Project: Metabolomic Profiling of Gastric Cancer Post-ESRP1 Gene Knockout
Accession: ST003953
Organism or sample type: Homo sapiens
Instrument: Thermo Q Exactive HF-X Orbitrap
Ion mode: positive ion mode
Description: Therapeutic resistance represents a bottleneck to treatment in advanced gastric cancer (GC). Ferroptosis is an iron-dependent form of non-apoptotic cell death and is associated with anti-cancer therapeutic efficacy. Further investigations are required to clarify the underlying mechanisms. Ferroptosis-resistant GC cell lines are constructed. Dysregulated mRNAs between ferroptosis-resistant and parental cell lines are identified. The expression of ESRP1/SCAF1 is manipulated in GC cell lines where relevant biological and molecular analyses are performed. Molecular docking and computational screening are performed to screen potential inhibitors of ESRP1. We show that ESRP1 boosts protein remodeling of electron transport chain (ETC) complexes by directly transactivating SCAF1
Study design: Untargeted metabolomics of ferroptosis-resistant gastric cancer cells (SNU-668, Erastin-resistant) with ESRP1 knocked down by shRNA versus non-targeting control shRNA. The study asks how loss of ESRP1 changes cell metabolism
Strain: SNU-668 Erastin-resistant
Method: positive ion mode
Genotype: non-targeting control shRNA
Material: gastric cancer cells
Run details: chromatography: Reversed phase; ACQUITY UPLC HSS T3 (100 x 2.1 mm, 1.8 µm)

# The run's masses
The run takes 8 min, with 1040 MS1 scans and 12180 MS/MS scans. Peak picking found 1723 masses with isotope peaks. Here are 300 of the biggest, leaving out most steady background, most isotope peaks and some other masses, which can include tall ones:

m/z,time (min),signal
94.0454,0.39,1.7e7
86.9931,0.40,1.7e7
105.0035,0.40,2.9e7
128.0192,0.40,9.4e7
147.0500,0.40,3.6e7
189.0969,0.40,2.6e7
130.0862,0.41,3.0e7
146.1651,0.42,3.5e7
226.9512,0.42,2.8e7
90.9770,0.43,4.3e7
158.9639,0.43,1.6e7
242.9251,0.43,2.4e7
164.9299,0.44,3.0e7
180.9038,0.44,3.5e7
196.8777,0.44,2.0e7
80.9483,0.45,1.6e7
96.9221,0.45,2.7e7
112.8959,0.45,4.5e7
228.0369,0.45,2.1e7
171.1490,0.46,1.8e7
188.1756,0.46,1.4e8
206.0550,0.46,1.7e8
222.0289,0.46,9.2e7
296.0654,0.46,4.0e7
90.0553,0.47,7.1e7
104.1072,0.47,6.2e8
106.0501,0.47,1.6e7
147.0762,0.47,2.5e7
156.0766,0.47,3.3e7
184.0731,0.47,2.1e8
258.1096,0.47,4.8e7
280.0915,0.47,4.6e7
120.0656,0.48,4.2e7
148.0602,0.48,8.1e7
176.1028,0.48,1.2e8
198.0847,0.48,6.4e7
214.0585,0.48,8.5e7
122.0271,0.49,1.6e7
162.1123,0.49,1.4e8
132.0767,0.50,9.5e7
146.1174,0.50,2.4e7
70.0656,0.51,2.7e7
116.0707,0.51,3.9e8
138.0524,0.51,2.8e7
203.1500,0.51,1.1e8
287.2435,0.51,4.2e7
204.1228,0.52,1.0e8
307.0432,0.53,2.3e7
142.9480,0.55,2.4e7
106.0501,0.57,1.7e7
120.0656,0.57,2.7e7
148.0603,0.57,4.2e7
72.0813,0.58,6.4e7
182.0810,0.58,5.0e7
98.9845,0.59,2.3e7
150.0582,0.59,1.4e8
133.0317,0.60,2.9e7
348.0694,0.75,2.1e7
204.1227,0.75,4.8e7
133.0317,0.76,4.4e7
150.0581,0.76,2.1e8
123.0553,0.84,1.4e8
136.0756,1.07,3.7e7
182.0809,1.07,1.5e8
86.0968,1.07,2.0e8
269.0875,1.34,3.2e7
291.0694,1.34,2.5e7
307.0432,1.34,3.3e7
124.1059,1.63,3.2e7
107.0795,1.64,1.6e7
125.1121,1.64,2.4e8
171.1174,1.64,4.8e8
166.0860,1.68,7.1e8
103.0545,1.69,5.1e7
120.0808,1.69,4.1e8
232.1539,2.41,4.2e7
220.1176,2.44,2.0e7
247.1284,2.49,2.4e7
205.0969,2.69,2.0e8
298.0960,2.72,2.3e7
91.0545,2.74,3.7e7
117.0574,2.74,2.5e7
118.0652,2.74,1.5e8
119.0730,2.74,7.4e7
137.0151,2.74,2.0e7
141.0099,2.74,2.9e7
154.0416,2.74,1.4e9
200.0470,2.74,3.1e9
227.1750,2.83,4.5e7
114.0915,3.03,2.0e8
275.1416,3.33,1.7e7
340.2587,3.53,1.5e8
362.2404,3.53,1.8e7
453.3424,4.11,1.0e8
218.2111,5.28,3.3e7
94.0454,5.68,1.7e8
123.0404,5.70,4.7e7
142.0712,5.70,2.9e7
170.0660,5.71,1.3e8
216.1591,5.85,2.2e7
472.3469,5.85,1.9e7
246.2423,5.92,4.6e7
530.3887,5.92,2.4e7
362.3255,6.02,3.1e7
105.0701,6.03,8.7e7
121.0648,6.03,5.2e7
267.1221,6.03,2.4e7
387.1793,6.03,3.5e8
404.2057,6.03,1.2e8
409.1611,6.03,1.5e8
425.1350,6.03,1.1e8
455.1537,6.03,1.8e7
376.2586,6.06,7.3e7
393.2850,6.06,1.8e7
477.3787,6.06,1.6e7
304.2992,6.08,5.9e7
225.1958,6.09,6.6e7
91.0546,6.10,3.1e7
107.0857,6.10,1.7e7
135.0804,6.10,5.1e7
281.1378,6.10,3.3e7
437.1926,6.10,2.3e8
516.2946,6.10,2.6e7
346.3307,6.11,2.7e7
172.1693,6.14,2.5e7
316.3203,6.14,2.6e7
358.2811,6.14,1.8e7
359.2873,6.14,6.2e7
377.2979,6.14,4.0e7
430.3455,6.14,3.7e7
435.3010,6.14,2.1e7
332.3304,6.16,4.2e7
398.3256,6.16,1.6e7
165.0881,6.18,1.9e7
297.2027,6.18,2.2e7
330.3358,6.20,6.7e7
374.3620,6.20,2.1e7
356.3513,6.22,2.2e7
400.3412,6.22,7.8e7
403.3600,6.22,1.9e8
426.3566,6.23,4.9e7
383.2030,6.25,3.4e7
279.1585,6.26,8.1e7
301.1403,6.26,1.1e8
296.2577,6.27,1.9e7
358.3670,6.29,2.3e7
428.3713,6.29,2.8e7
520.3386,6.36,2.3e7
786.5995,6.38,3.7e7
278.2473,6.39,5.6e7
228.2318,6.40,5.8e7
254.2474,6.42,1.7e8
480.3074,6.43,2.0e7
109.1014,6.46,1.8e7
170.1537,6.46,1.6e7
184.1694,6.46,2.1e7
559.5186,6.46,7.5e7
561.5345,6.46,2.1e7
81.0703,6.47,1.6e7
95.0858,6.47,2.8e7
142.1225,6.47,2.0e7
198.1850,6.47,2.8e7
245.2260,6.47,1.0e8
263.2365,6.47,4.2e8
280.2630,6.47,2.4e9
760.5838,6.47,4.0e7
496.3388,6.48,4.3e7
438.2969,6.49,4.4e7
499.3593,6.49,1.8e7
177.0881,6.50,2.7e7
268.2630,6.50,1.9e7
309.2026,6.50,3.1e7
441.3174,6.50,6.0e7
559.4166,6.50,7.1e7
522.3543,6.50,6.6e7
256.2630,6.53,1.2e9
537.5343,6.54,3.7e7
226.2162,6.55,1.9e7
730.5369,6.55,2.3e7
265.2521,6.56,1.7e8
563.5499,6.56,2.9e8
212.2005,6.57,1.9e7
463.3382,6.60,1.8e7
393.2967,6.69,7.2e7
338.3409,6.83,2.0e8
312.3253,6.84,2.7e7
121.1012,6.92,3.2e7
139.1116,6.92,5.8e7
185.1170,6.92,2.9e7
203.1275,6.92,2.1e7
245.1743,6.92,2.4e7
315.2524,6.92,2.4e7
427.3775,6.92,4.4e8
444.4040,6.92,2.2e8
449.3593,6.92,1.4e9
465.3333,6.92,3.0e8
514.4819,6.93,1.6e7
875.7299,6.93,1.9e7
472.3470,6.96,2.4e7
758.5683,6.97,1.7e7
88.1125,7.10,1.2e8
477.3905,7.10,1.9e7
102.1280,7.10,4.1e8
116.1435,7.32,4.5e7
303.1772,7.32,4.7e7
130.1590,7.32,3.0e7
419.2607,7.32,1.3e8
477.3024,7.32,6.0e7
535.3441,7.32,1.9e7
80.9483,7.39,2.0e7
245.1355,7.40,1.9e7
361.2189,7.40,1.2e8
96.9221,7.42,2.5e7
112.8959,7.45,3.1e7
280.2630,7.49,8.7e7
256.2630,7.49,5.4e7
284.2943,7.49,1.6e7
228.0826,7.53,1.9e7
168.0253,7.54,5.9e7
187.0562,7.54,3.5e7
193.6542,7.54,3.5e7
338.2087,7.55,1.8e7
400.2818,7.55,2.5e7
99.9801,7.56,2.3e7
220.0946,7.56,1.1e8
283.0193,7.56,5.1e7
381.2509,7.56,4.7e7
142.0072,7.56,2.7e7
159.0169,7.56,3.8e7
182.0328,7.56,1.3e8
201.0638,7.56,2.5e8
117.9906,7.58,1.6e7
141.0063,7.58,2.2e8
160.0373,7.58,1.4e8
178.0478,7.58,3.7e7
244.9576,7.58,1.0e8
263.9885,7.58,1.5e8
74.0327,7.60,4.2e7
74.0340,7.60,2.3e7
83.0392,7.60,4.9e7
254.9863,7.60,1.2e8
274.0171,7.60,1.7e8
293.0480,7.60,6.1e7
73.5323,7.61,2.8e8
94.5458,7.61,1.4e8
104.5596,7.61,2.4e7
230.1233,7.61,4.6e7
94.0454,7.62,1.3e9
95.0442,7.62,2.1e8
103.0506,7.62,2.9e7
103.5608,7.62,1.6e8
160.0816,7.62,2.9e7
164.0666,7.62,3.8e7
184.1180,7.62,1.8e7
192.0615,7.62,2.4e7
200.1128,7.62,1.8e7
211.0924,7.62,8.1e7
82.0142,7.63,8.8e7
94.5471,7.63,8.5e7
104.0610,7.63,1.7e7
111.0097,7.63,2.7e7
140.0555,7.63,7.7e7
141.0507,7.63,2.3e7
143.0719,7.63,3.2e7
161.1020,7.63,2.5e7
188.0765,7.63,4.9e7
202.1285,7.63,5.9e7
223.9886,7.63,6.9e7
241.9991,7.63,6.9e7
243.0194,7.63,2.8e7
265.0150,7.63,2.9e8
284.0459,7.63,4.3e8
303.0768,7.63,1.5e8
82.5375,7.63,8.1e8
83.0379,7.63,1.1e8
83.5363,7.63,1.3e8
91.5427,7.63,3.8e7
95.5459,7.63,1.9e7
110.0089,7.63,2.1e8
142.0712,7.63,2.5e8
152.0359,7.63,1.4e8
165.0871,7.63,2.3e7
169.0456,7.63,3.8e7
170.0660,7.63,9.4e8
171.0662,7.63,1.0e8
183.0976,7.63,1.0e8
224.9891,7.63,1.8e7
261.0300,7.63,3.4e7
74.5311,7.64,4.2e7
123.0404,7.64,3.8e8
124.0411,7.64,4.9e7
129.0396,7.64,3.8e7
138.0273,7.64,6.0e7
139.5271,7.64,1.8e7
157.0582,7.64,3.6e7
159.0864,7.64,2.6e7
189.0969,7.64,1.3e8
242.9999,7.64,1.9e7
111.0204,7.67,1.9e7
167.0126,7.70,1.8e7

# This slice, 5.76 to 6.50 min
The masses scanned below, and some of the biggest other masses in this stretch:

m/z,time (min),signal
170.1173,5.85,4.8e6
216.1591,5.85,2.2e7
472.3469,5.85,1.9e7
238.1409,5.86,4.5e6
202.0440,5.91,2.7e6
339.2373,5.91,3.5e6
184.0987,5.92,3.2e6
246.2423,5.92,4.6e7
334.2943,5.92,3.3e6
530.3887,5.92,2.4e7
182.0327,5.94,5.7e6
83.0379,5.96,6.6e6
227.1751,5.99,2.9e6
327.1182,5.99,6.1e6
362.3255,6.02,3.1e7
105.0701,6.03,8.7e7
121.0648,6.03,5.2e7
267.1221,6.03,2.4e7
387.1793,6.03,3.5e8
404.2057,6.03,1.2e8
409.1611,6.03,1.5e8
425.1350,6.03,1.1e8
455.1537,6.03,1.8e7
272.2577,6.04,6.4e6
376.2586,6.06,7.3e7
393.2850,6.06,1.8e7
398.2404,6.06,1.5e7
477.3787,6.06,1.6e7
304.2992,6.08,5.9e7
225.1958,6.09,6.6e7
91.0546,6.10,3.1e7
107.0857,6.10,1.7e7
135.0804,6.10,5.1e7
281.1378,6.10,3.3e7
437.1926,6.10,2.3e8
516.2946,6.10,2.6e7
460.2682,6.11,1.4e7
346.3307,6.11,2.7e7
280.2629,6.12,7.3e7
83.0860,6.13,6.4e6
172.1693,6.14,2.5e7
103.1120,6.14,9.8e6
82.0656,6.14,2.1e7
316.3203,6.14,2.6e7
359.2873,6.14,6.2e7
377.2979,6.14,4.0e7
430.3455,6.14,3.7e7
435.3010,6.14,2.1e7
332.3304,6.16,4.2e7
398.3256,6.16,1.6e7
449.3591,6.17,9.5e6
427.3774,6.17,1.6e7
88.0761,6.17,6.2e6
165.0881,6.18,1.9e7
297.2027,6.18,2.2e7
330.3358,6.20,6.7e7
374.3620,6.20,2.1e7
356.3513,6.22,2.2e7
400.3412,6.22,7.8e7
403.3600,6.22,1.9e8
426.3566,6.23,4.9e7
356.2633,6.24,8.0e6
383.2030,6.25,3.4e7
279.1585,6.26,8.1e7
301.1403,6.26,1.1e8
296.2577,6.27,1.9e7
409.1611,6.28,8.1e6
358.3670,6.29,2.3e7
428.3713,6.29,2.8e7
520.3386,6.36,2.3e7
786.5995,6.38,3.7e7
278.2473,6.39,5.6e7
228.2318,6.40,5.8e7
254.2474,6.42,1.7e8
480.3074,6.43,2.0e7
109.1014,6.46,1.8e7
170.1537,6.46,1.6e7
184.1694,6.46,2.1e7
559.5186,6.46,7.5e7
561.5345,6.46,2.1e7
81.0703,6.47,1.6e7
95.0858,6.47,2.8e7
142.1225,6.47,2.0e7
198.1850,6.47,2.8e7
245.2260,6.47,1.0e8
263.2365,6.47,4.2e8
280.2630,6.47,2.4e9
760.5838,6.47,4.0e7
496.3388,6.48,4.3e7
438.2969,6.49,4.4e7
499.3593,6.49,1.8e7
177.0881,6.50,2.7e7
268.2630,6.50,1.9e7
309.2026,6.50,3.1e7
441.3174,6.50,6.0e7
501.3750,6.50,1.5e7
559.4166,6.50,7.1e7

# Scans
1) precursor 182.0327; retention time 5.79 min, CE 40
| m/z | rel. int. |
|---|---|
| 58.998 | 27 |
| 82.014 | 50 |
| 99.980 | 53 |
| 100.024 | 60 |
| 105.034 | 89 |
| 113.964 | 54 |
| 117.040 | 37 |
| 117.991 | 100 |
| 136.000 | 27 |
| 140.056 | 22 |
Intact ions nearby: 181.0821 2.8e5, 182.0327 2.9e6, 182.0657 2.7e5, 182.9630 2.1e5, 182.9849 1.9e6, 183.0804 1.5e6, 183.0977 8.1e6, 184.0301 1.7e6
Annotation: Formula: undetermined. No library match.

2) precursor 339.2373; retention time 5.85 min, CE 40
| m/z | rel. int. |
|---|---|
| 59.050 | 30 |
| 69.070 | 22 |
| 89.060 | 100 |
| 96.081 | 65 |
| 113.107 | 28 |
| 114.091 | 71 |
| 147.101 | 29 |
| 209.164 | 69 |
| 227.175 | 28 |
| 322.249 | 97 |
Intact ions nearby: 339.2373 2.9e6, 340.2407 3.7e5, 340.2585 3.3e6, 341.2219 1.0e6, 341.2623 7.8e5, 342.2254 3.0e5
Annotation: Ion formula C16H35O7+; adduct and structure open. This scan alone may not settle the call. Some main peaks are unassigned, so the spectrum may be mixed.

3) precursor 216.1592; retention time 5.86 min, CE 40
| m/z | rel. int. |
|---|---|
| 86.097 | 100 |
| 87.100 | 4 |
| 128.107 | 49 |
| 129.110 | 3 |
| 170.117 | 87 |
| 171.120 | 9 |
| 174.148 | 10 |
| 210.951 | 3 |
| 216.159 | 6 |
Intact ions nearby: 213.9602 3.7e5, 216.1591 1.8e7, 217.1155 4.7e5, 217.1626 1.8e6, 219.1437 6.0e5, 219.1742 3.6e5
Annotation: C11H21NO3, seen as [M+H]+; assigned to Ethyl 3-(N-butylacetamido)propionate, CCCCN(CCC(=O)OCC)C(C)=O. Likely class: Carboxylic acids and derivatives.
Peak formulas, by exact mass: 216.159 = precursor; 174.148 = C9H20NO2+ (loss of C2H2O); 170.117 = C9H16NO2+ (loss of C2H6O); 128.107 = C7H14NO+ (loss of C4H8O2); 86.097 = C5H12N+
Ranked candidates for C11H21NO3 [M+H]+: Ethyl 3-(N-butylacetamido)propionate, CCCCN(CCC(=O)OCC)C(C)=O (0.96); other (0.04)

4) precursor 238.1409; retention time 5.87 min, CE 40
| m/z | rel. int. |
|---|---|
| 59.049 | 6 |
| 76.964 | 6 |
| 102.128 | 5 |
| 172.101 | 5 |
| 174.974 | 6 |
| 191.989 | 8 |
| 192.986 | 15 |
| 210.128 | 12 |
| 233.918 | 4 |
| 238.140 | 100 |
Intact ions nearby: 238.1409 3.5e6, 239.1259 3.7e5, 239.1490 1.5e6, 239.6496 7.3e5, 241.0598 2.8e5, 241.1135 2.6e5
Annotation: Appears at about the same time as scan 3, and together they fit one molecule, C11H21NO3, as [M+H]+ there and [M+Na]+ here. So this ion is probably C11H21NNaO3+.

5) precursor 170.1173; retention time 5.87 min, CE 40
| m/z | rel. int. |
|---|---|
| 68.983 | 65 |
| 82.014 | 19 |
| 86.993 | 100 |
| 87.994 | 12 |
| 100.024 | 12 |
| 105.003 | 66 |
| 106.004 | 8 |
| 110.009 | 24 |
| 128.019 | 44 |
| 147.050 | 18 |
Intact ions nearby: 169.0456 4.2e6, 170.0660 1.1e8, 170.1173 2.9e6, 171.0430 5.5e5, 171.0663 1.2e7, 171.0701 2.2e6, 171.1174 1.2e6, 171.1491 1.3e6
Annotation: Comes out with scan 3, whose fragments include this mass, so it may be a piece broken off in the ion source. Going by this scan only: Ion formula C9H16NO2+; adduct and structure open. Possibly formed in the source. Some main peaks are unassigned, so the spectrum may be mixed. The spectrum may be mixed.

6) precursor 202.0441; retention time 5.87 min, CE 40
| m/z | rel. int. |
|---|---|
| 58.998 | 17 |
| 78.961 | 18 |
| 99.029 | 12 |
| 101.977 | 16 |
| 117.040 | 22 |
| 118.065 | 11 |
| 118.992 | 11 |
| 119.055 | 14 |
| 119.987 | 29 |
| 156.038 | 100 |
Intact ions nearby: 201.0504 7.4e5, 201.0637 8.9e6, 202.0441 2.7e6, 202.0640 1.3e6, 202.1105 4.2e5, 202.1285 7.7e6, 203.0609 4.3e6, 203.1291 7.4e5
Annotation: Ion formula C9H11ClNO2+; adduct and structure open. The selected precursor is its M+2 isotope peak. The spectrum may be mixed.

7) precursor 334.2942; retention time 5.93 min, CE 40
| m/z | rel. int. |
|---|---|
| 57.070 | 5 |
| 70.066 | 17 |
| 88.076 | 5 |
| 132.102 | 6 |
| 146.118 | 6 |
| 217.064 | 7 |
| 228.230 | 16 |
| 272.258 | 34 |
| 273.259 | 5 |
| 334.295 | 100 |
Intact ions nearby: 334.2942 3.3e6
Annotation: [M+H]+ of C18H39NO4; a weak lead is 2-[2-[decyl-[2-(2-hydroxyethoxy)ethyl]amino]ethoxy]ethanol, CCCCCCCCCCN(CCOCCO)CCOCCO or something close to it. Likely class: Organonitrogen compounds.
Peak formulas, by exact mass: 334.295 = precursor; 272.258 = C16H34NO2+ (loss of C2H6O2); 146.118 = C7H16NO2+; 132.102 = C6H14NO2+; 88.076 = C4H10NO+; 70.066 = C4H8N+; 57.070 = C4H9+

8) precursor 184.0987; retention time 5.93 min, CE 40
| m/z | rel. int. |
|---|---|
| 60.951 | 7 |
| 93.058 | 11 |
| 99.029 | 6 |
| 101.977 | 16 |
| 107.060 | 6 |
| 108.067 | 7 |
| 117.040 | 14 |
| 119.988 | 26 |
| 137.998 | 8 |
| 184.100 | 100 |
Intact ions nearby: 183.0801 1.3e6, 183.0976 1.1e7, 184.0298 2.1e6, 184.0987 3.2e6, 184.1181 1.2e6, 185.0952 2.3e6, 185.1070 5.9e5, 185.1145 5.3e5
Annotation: Small ions: 107.060 C6H7N2+. Formula: undetermined. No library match. The spectrum may be mixed.

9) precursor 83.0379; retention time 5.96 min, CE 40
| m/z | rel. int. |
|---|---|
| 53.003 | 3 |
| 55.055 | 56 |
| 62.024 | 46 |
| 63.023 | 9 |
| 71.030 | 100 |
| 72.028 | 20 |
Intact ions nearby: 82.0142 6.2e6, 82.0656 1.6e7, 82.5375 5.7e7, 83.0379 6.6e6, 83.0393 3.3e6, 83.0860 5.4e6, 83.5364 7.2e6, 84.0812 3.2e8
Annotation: Formula: undetermined. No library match. The spectrum may be mixed.

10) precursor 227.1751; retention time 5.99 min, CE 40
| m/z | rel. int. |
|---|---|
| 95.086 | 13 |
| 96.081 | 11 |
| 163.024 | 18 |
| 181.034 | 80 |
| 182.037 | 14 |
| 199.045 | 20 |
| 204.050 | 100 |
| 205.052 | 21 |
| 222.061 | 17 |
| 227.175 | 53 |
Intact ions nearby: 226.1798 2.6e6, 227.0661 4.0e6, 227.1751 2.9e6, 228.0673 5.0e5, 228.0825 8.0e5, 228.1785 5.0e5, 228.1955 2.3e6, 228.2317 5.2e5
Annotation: Ion formula C12H23N2O2+; adduct and structure open. This scan alone may not settle the call. Some main peaks are unassigned, so the spectrum may be mixed. The spectrum may be mixed.

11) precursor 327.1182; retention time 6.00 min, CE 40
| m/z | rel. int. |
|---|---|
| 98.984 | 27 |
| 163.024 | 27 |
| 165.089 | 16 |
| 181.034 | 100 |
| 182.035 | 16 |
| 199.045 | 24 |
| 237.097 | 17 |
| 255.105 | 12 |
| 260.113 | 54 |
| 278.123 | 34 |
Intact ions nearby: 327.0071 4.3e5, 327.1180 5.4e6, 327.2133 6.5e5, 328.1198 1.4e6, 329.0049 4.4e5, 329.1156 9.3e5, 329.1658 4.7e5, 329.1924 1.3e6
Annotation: Formula: undetermined. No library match.

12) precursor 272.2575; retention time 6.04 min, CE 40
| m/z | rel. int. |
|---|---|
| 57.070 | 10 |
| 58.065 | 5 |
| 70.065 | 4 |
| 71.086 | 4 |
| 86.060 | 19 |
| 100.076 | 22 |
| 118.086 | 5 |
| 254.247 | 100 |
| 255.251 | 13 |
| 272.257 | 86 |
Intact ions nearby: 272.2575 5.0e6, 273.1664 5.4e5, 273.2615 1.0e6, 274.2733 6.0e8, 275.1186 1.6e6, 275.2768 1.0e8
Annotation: Mass differences fit H2O to 254.247. Small ions: 118.086 C5H12NO2+, 100.076 C5H10NO+, 86.060 C4H8NO+, 57.070 C4H9+. Formula: undetermined. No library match.

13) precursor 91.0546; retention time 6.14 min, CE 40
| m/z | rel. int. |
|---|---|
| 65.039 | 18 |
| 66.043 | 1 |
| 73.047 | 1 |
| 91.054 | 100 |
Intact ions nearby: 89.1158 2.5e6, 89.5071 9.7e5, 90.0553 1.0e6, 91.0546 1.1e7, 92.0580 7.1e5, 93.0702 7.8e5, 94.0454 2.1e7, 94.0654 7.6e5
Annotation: Best ion formula, uncertain: C7H7+.
Peak formulas, by exact mass: 91.054 = precursor; 65.039 = C5H5+ (loss of C2H2)

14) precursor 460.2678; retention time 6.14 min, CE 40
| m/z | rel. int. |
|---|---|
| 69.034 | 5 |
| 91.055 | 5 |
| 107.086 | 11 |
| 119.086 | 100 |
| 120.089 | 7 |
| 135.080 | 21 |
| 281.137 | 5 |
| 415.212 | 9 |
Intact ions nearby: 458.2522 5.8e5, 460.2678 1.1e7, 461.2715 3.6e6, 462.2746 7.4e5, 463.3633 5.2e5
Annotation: Small ions: 119.086 C9H11+, 107.086 C8H11+, 69.034 C4H5O+. Formula: undetermined. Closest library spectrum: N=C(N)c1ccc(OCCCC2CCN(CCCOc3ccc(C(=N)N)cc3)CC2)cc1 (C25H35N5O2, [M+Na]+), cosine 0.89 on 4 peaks; too weak to name it.

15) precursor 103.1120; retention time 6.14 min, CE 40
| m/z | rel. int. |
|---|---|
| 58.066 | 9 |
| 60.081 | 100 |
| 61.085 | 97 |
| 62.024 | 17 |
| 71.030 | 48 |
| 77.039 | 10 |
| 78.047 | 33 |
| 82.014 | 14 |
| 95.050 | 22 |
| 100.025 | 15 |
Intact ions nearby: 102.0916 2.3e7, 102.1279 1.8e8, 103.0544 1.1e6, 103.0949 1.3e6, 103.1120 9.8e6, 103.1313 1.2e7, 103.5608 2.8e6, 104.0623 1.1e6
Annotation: Best ion formula, uncertain: C6H15O+. This ion alone may not settle the call. The spectrum may be mixed.

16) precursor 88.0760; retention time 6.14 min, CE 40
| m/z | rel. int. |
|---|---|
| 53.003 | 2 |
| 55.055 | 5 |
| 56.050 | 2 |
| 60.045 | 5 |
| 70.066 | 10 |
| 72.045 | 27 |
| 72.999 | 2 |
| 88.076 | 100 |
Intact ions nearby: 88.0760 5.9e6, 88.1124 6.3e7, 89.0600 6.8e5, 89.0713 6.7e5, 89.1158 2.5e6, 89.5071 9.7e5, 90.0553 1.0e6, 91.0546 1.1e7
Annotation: Ion C4H10NO+, likely [M+H]+ of C4H9NO; structure open. The spectrum may be mixed.
Peak formulas, by exact mass: 88.076 = precursor; 72.045 = C3H6NO+ (loss of CH4); 70.066 = C4H8N+ (loss of H2O); 60.045 = C2H6NO+ (loss of C2H4); 56.050 = C3H6N+ (loss of CH4O)
Ranked candidates for C4H9NO [M+H]+: Butyramide, CCCC(N)=O (0.18); Dimethylacetamide, CC(=O)N(C)C (0.15); Isobutyramide, CC(C)C(N)=O (0.06); 3-aminobut-3-en-1-ol, C=C(N)CCO (0.06); other (0.55)

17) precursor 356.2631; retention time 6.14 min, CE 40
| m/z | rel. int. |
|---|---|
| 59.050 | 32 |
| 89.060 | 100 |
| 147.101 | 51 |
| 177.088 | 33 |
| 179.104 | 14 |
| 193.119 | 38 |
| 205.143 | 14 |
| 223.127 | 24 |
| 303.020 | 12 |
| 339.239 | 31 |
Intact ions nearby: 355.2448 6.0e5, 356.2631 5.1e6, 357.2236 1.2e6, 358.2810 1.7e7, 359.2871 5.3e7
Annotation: Ion C16H38NO7+, likely [M+NH4]+ of C16H34O7; structure open.

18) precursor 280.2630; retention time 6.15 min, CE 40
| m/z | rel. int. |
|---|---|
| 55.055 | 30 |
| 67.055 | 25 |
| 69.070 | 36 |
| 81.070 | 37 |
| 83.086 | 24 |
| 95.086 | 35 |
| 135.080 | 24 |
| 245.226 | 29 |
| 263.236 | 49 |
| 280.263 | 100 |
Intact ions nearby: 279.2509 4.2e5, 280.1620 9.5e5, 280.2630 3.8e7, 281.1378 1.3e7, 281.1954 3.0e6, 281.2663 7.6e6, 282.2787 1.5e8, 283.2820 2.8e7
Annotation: A weak lead: FA 18:2 amide, C18H33NO, [M+H]+.
Peak formulas, by exact mass: 280.263 = precursor; 263.236 = C18H31O+ (loss of NH3); 245.226 = C18H29+ (loss of H2O + NH3); 135.080 = C9H11O+; 95.086 = C7H11+; 83.086 = C6H11+; 81.070 = C6H9+; 69.070 = C5H9+; 67.055 = C5H7+; 55.055 = C4H7+

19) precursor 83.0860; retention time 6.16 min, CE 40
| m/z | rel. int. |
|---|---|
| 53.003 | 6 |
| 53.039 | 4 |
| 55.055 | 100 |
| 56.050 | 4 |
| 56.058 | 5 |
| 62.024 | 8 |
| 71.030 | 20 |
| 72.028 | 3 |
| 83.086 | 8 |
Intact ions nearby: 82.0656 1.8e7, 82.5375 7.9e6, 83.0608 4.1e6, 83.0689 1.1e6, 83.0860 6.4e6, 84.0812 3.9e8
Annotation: Mass differences fit C2H4 to 55.055. Small ions: 55.055 C4H7+. Formula: undetermined. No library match. The spectrum may be mixed.

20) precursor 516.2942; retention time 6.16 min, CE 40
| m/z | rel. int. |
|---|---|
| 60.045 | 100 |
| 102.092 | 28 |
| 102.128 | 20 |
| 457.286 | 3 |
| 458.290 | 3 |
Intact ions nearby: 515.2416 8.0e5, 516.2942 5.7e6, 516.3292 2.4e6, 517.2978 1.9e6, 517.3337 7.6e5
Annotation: Formula candidates: C29H42NO7+ 0.82. Under C29H42NO7+: assigned ions: 102.128 C6H16N+, 102.092 C5H12NO+, 60.045 C2H6NO+. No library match.

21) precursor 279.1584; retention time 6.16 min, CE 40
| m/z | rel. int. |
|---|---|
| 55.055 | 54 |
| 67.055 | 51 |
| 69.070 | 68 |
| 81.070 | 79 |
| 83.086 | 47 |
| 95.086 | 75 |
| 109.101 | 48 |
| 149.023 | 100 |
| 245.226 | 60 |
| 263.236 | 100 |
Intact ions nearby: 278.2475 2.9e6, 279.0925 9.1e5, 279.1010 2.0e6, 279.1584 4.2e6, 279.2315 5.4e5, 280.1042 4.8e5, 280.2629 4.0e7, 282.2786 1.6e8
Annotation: Ion C16H23O4+, likely [M+H]+ of C16H22O4; structure open. Likely class: Benzene and substituted derivatives.
Peak formulas, by exact mass: 149.023 = C8H5O3+; 109.101 = C8H13+; 95.086 = C7H11+; 83.086 = C6H11+; 81.070 = C6H9+; 69.070 = C5H9+; 67.055 = C5H7+; 55.055 = C4H7+

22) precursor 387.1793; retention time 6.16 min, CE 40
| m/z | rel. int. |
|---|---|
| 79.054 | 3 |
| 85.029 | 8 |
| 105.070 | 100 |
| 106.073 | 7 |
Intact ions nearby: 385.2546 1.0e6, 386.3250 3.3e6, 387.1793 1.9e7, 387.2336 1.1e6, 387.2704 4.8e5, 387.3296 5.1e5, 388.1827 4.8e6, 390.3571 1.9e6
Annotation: Tentatively Cc1ccc(C2OC3COC(c4ccc(C)cc4)OC3C(C(O)CO)O2)cc1 (C22H26O6, [M+H]+).
Peak formulas, by exact mass: 105.070 = C8H9+; 85.029 = C4H5O2+
Ranked candidates for C22H26O6 [M+H]+: Cc1ccc(C2OC3COC(c4ccc(C)cc4)OC3C(C(O)CO)O2)cc1 (0.59); other (0.41)

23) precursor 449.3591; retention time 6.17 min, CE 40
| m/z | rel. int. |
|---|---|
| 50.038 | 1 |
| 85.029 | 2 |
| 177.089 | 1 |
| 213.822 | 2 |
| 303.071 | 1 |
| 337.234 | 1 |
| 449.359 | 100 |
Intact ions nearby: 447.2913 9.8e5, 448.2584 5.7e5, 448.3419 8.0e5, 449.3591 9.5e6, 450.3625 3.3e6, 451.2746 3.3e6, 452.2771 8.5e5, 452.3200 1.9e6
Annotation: Best ion formula, uncertain: C26H50NaO4+. This ion alone may not settle the call.
Peak formulas, by exact mass: 449.359 = precursor; 337.234 = C18H34NaO4+; 177.089 = C9H14NaO2+; 85.029 = C4H5O2+

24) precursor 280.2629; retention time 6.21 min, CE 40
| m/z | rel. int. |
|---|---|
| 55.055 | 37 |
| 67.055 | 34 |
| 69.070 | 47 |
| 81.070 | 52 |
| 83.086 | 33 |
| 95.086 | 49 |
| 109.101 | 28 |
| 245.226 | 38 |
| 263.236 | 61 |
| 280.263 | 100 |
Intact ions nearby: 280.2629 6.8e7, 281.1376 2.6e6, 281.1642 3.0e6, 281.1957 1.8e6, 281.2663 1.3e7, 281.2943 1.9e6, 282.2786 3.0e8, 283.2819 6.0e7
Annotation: Ion formula C18H34NO+; adduct and structure open. Likely class: Fatty Acyls.
Peak formulas, by exact mass: 280.263 = precursor; 245.226 = C18H29+ (loss of H2O + NH3); 109.101 = C8H13+; 95.086 = C7H11+; 83.086 = C6H11+; 81.070 = C6H9+; 69.070 = C5H9+; 67.055 = C5H7+; 55.055 = C4H7+

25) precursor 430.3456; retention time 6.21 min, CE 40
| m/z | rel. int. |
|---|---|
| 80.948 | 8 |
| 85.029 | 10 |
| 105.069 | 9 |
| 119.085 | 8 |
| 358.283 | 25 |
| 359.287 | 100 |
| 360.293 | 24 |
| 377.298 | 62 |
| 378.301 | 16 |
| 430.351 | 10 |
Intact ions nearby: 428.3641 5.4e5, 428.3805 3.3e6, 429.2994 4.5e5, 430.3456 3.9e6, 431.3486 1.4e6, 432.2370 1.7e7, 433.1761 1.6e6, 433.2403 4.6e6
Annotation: Small ions: 105.069 C8H9+, 85.029 C4H5O2+. Formula: undetermined. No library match.

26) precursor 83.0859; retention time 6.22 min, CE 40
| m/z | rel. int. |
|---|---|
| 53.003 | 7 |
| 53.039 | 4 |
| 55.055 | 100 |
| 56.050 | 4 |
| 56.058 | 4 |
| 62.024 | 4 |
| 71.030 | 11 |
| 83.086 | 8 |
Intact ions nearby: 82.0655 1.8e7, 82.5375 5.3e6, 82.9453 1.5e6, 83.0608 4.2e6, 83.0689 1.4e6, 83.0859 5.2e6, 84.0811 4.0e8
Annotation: Mass differences fit C2H4 to 55.055. Small ions: 55.055 C4H7+. Formula: undetermined. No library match. The spectrum may be mixed.

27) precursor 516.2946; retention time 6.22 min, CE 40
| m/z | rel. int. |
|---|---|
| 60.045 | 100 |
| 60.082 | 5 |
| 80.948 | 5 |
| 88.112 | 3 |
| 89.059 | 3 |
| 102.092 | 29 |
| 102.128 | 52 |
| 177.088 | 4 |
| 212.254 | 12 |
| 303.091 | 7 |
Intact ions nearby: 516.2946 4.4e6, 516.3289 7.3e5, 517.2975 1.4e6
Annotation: Formula candidates: C29H42NO7+ 0.81. Under C29H42NO7+: fragment formulas: 102.128 C6H16N+, 102.092 C5H12NO+, 60.082 C3H10N+, 60.045 C2H6NO+. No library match.

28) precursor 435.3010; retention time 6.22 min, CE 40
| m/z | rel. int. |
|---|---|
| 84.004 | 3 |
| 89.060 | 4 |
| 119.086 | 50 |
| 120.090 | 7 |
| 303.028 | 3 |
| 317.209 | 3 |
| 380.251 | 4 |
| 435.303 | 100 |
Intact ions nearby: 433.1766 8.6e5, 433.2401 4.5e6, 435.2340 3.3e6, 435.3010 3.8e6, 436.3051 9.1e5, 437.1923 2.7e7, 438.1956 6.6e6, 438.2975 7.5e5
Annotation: Small ions: 119.086 C9H11+, 89.060 C4H9O2+. Formula candidates: C28H39N2O2+ 0.15. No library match.

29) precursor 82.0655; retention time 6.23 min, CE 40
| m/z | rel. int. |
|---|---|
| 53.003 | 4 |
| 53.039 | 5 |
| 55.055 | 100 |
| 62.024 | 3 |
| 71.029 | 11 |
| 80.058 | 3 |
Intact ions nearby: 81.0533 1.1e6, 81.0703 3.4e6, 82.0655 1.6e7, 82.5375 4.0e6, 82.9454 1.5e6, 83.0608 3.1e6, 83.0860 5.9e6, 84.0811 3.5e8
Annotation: Best ion formula, uncertain: C5H8N+.
Peak formulas, by exact mass: 55.055 = C4H7+ (loss of HCN); 53.039 = C4H5+ (loss of CH3N)

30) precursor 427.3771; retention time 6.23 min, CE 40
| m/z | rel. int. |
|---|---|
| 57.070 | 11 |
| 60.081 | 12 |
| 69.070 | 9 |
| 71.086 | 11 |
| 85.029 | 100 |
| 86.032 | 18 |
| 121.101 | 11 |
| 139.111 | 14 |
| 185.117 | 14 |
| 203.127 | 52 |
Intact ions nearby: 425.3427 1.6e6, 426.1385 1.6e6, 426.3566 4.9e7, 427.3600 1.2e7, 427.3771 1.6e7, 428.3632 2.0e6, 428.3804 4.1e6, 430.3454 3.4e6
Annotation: Best ion formula, uncertain: C26H51O4+. This ion alone may not settle the call.
Peak formulas, by exact mass: 203.127 = C10H19O4+; 185.117 = C10H17O3+; 139.111 = C9H15O+; 121.101 = C9H13+; 85.029 = C4H5O2+; 71.086 = C5H11+; 69.070 = C5H9+; 57.070 = C4H9+

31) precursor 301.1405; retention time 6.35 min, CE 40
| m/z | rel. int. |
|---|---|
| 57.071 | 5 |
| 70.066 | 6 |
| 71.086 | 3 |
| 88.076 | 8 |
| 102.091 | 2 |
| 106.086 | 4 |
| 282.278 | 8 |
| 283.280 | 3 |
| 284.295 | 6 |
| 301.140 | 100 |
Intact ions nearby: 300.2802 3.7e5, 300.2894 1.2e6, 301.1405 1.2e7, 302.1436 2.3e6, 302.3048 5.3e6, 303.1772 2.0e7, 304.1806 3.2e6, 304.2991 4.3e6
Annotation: Appears at about the same time as scan 21, and the two masses fit one molecule, C16H22O4, as [M+H]+ there and [M+Na]+ here. From this scan alone: Small ions: 106.086 C4H12NO2+, 102.091 C5H12NO+, 88.076 C4H10NO+, 71.086 C5H11+, 70.066 C4H8N+. Commonly read as 70.066 (proline immonium), though other structures fit. Formula: undetermined. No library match.

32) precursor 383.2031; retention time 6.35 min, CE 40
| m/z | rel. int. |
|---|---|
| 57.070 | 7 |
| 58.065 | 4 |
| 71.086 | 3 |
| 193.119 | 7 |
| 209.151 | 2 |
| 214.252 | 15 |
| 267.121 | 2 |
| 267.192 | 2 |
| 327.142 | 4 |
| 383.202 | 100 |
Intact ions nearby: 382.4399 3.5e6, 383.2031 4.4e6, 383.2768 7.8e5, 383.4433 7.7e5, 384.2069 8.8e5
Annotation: Small ions: 71.086 C5H11+, 58.065 C3H8N+, 57.070 C4H9+. Formula: undetermined. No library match. The spectrum may be mixed.

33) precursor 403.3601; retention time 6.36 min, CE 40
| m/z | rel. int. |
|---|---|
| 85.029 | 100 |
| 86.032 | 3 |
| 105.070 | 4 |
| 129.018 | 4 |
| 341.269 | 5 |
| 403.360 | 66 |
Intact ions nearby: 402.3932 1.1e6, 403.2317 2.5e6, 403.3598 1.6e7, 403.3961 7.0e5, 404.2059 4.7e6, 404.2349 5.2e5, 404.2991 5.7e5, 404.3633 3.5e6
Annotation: Small ions: 85.029 C4H5O2+. Formula candidates: C24H51O2S+ 0.08. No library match.

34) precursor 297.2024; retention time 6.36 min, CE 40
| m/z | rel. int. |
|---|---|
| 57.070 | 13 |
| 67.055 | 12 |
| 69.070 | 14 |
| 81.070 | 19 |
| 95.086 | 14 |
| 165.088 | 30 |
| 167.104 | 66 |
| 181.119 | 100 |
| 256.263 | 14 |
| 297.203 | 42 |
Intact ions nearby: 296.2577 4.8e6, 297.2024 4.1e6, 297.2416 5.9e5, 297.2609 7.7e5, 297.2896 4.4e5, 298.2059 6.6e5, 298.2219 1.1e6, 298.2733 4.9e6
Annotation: Small ions: 95.086 C7H11+, 81.070 C6H9+, 69.070 C5H9+, 67.055 C5H7+, 57.070 C4H9+. Formula: undetermined. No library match.

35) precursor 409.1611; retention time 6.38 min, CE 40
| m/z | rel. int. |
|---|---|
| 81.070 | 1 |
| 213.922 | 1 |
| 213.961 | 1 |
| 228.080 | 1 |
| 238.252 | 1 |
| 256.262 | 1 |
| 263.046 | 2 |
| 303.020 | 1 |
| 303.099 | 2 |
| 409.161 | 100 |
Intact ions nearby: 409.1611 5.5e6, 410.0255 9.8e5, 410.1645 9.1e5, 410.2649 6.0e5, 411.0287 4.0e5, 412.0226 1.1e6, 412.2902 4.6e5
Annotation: Best ion formula, uncertain: C22H26NaO6+. This scan alone may not settle the call.

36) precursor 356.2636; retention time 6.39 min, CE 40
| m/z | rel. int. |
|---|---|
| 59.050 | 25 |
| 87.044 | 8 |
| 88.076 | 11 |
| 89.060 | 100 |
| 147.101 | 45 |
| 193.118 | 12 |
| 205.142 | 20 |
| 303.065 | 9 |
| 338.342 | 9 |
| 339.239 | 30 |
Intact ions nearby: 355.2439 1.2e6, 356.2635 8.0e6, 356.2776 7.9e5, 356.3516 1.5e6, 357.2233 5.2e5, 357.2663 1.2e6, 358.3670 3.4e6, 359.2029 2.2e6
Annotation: Ion C16H38NO7+, likely [M+NH4]+ of C16H34O7; structure open. Likely class: Organooxygen compounds.
Peak formulas, by exact mass: 339.239 = C16H35O7+ (loss of NH3); 147.101 = C7H15O3+; 89.060 = C4H9O2+; 87.044 = C4H7O2+; 59.050 = C3H7O+

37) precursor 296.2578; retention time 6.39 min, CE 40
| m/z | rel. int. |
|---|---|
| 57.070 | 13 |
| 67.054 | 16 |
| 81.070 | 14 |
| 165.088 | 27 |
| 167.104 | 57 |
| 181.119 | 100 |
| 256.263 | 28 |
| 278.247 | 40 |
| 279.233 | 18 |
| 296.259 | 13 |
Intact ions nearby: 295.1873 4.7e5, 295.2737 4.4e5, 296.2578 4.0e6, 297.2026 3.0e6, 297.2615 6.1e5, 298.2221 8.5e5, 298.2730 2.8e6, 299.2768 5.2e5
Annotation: Ion formula C18H34NO2+; adduct and structure open. This scan alone may not settle the call. Some main peaks are unassigned, so the spectrum may be mixed.

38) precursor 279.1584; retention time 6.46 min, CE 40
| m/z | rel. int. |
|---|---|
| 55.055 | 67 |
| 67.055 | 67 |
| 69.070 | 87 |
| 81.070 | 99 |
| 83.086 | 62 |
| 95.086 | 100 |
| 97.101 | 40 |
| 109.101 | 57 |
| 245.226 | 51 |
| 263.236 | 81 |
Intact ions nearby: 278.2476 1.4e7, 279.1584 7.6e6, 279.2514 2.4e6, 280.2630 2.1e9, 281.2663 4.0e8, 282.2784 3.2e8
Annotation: Ion C16H23O4+, likely [M+H]+ of C16H22O4; structure open.
Peak formulas, by exact mass: 109.101 = C8H13+; 97.101 = C7H13+; 95.086 = C7H11+; 83.086 = C6H11+; 81.070 = C6H9+; 69.070 = C5H9+; 67.055 = C5H7+; 55.055 = C4H7+

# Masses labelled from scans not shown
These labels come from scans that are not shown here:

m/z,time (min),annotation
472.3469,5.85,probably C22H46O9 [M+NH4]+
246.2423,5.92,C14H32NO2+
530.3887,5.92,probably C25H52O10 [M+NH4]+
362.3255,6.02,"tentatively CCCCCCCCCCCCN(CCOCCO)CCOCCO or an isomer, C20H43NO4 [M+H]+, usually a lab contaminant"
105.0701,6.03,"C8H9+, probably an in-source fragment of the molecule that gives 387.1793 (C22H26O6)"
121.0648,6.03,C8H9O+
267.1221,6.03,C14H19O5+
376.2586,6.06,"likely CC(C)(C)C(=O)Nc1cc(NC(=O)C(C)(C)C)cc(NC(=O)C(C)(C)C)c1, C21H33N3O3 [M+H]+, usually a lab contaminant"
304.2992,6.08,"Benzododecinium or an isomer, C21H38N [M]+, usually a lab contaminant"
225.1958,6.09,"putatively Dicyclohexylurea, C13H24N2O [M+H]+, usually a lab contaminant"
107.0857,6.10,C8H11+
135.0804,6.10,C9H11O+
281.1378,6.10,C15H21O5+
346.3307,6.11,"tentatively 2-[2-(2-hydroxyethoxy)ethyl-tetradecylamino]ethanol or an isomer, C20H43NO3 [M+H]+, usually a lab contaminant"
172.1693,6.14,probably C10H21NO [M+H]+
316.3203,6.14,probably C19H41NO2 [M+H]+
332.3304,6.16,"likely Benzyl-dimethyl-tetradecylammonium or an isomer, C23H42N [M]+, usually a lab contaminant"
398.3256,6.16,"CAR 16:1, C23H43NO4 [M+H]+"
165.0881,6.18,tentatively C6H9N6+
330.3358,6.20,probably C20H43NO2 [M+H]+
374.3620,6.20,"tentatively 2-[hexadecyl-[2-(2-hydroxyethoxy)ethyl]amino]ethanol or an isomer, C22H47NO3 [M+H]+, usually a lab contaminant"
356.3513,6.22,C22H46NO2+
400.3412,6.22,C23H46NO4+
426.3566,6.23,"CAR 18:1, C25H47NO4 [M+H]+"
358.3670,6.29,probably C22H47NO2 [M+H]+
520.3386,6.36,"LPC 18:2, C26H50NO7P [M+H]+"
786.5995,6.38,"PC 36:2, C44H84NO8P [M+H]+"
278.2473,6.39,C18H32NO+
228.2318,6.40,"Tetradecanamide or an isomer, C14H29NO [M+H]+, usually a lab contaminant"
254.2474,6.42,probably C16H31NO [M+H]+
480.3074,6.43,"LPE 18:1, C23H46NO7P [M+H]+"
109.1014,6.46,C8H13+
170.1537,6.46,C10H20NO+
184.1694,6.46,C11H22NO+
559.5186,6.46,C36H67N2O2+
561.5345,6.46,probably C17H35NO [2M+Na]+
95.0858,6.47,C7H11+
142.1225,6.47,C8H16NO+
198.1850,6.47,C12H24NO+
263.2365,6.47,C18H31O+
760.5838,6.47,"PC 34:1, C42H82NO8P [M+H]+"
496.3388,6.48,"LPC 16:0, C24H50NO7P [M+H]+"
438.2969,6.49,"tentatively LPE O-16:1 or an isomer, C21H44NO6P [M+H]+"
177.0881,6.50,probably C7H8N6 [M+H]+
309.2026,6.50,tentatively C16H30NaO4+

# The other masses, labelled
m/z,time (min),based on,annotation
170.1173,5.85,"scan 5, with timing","C9H16NO2+, probably an in-source fragment of the molecule that gives 216.1591 (Ethyl 3-(N-butylacetamido)propionate)"
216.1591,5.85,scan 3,"Ethyl 3-(N-butylacetamido)propionate, C11H21NO3 [M+H]+"
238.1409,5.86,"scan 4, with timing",probably [M+Na]+ of the molecule that gives 216.1591 (Ethyl 3-(N-butylacetamido)propionate)
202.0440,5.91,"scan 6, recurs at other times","perhaps an isotope peak of C9H11ClNO2+ (perhaps background, or a peak's tail)"
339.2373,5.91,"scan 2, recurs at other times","probably C16H35O7+ (the spectrum may be mixed) (perhaps background, or a peak's tail)"
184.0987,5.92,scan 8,unknown
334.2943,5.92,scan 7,"tentatively 2-[2-[decyl-[2-(2-hydroxyethoxy)ethyl]amino]ethoxy]ethanol or an isomer, C18H39NO4 [M+H]+, usually a lab contaminant"
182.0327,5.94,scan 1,unknown
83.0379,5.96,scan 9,unknown
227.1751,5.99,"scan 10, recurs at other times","probably C12H23N2O2+ (the spectrum may be mixed) (perhaps background, or a peak's tail)"
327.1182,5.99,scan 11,unknown
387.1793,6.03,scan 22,"tentatively Cc1ccc(C2OC3COC(c4ccc(C)cc4)OC3C(C(O)CO)O2)cc1, C22H26O6 [M+H]+"
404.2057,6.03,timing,probably [M+NH4]+ of the molecule that gives 387.1793 (C22H26O6)
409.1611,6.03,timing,probably [M+Na]+ of the molecule that gives 387.1793 (C22H26O6)
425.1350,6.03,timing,probably [M+K]+ of the molecule that gives 387.1793 (C22H26O6)
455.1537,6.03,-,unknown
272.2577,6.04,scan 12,unknown
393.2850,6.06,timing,"probably [M+NH4]+ of the molecule that gives 376.2586 (C21H33N3O3), usually a lab contaminant"
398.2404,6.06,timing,"probably [M+Na]+ of the molecule that gives 376.2586 (C21H33N3O3), usually a lab contaminant"
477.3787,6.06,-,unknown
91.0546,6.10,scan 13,tentatively C7H7+
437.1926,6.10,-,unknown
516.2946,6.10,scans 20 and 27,unknown
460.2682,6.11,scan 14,unknown
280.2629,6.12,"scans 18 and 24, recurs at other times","tentatively FA 18:2 amide, C18H33NO [M+H]+ (perhaps background, or a peak's tail)"
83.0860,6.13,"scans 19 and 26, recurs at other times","unknown (perhaps background, or a peak's tail)"
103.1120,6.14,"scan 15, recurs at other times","tentatively C6H15O+ (the spectrum may be mixed) (perhaps background, or a peak's tail)"
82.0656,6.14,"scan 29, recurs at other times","tentatively C5H8N+ (perhaps background, or a peak's tail)"
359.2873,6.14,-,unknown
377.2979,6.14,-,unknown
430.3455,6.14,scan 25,unknown
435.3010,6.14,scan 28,unknown
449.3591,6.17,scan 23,tentatively C26H50NaO4+
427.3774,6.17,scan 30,tentatively C26H51O4+
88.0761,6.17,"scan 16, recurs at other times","probably C4H9NO [M+H]+ (the spectrum may be mixed) (perhaps background, or a peak's tail)"
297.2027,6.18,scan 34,unknown
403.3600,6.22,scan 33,unknown
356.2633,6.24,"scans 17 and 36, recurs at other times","probably C16H34O7 [M+NH4]+ (perhaps background, or a peak's tail)"
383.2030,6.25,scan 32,unknown
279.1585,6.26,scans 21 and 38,probably C16H22O4 [M+H]+
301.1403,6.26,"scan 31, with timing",probably [M+Na]+ of the molecule that gives 279.1585 (C16H22O4)
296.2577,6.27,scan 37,probably C18H34NO2+ (the spectrum may be mixed)
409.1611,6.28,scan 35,tentatively C22H26NaO6+
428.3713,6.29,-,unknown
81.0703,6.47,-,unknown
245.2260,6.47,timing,probably [M+H-H2O]+ of the molecule that gives 263.2365 (C18H30O)
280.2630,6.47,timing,probably [M+NH4]+ of the molecule that gives 263.2365 (C18H30O)
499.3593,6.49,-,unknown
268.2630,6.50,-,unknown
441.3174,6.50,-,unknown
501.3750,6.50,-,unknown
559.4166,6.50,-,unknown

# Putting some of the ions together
- At 5.85 min, 3 masses probably come from one molecule, Ethyl 3-(N-butylacetamido)propionate (C11H21NO3): 216.1591 [M+H]+, 238.1409 [M+Na]+ and 170.1173 fragment.
- At 6.03 min, 5 masses probably come from one molecule, tentatively Cc1ccc(C2OC3COC(c4ccc(C)cc4)OC3C(C(O)CO)O2)cc1 (C22H26O6): 387.1793 [M+H]+, 409.1611 [M+Na]+, 404.2057 [M+NH4]+, 425.1350 [M+K]+ and 105.0701 fragment.
- At 6.06 min, 3 masses probably come from one molecule, likely CC(C)(C)C(=O)Nc1cc(NC(=O)C(C)(C)C)cc(NC(=O)C(C)(C)C)c1 (C21H33N3O3), usually a lab contaminant: 376.2586 [M+H]+, 398.2404 [M+Na]+ and 393.2850 [M+NH4]+.
- At 6.26 min, 2 masses probably come from one molecule, C16H22O4: 279.1585 [M+H]+ and 301.1403 [M+Na]+.
- At 6.47 min, 3 masses probably come from one molecule, C18H30O: 263.2365 [M+H]+, 280.2630 [M+NH4]+ and 245.2260 [M+H-H2O]+.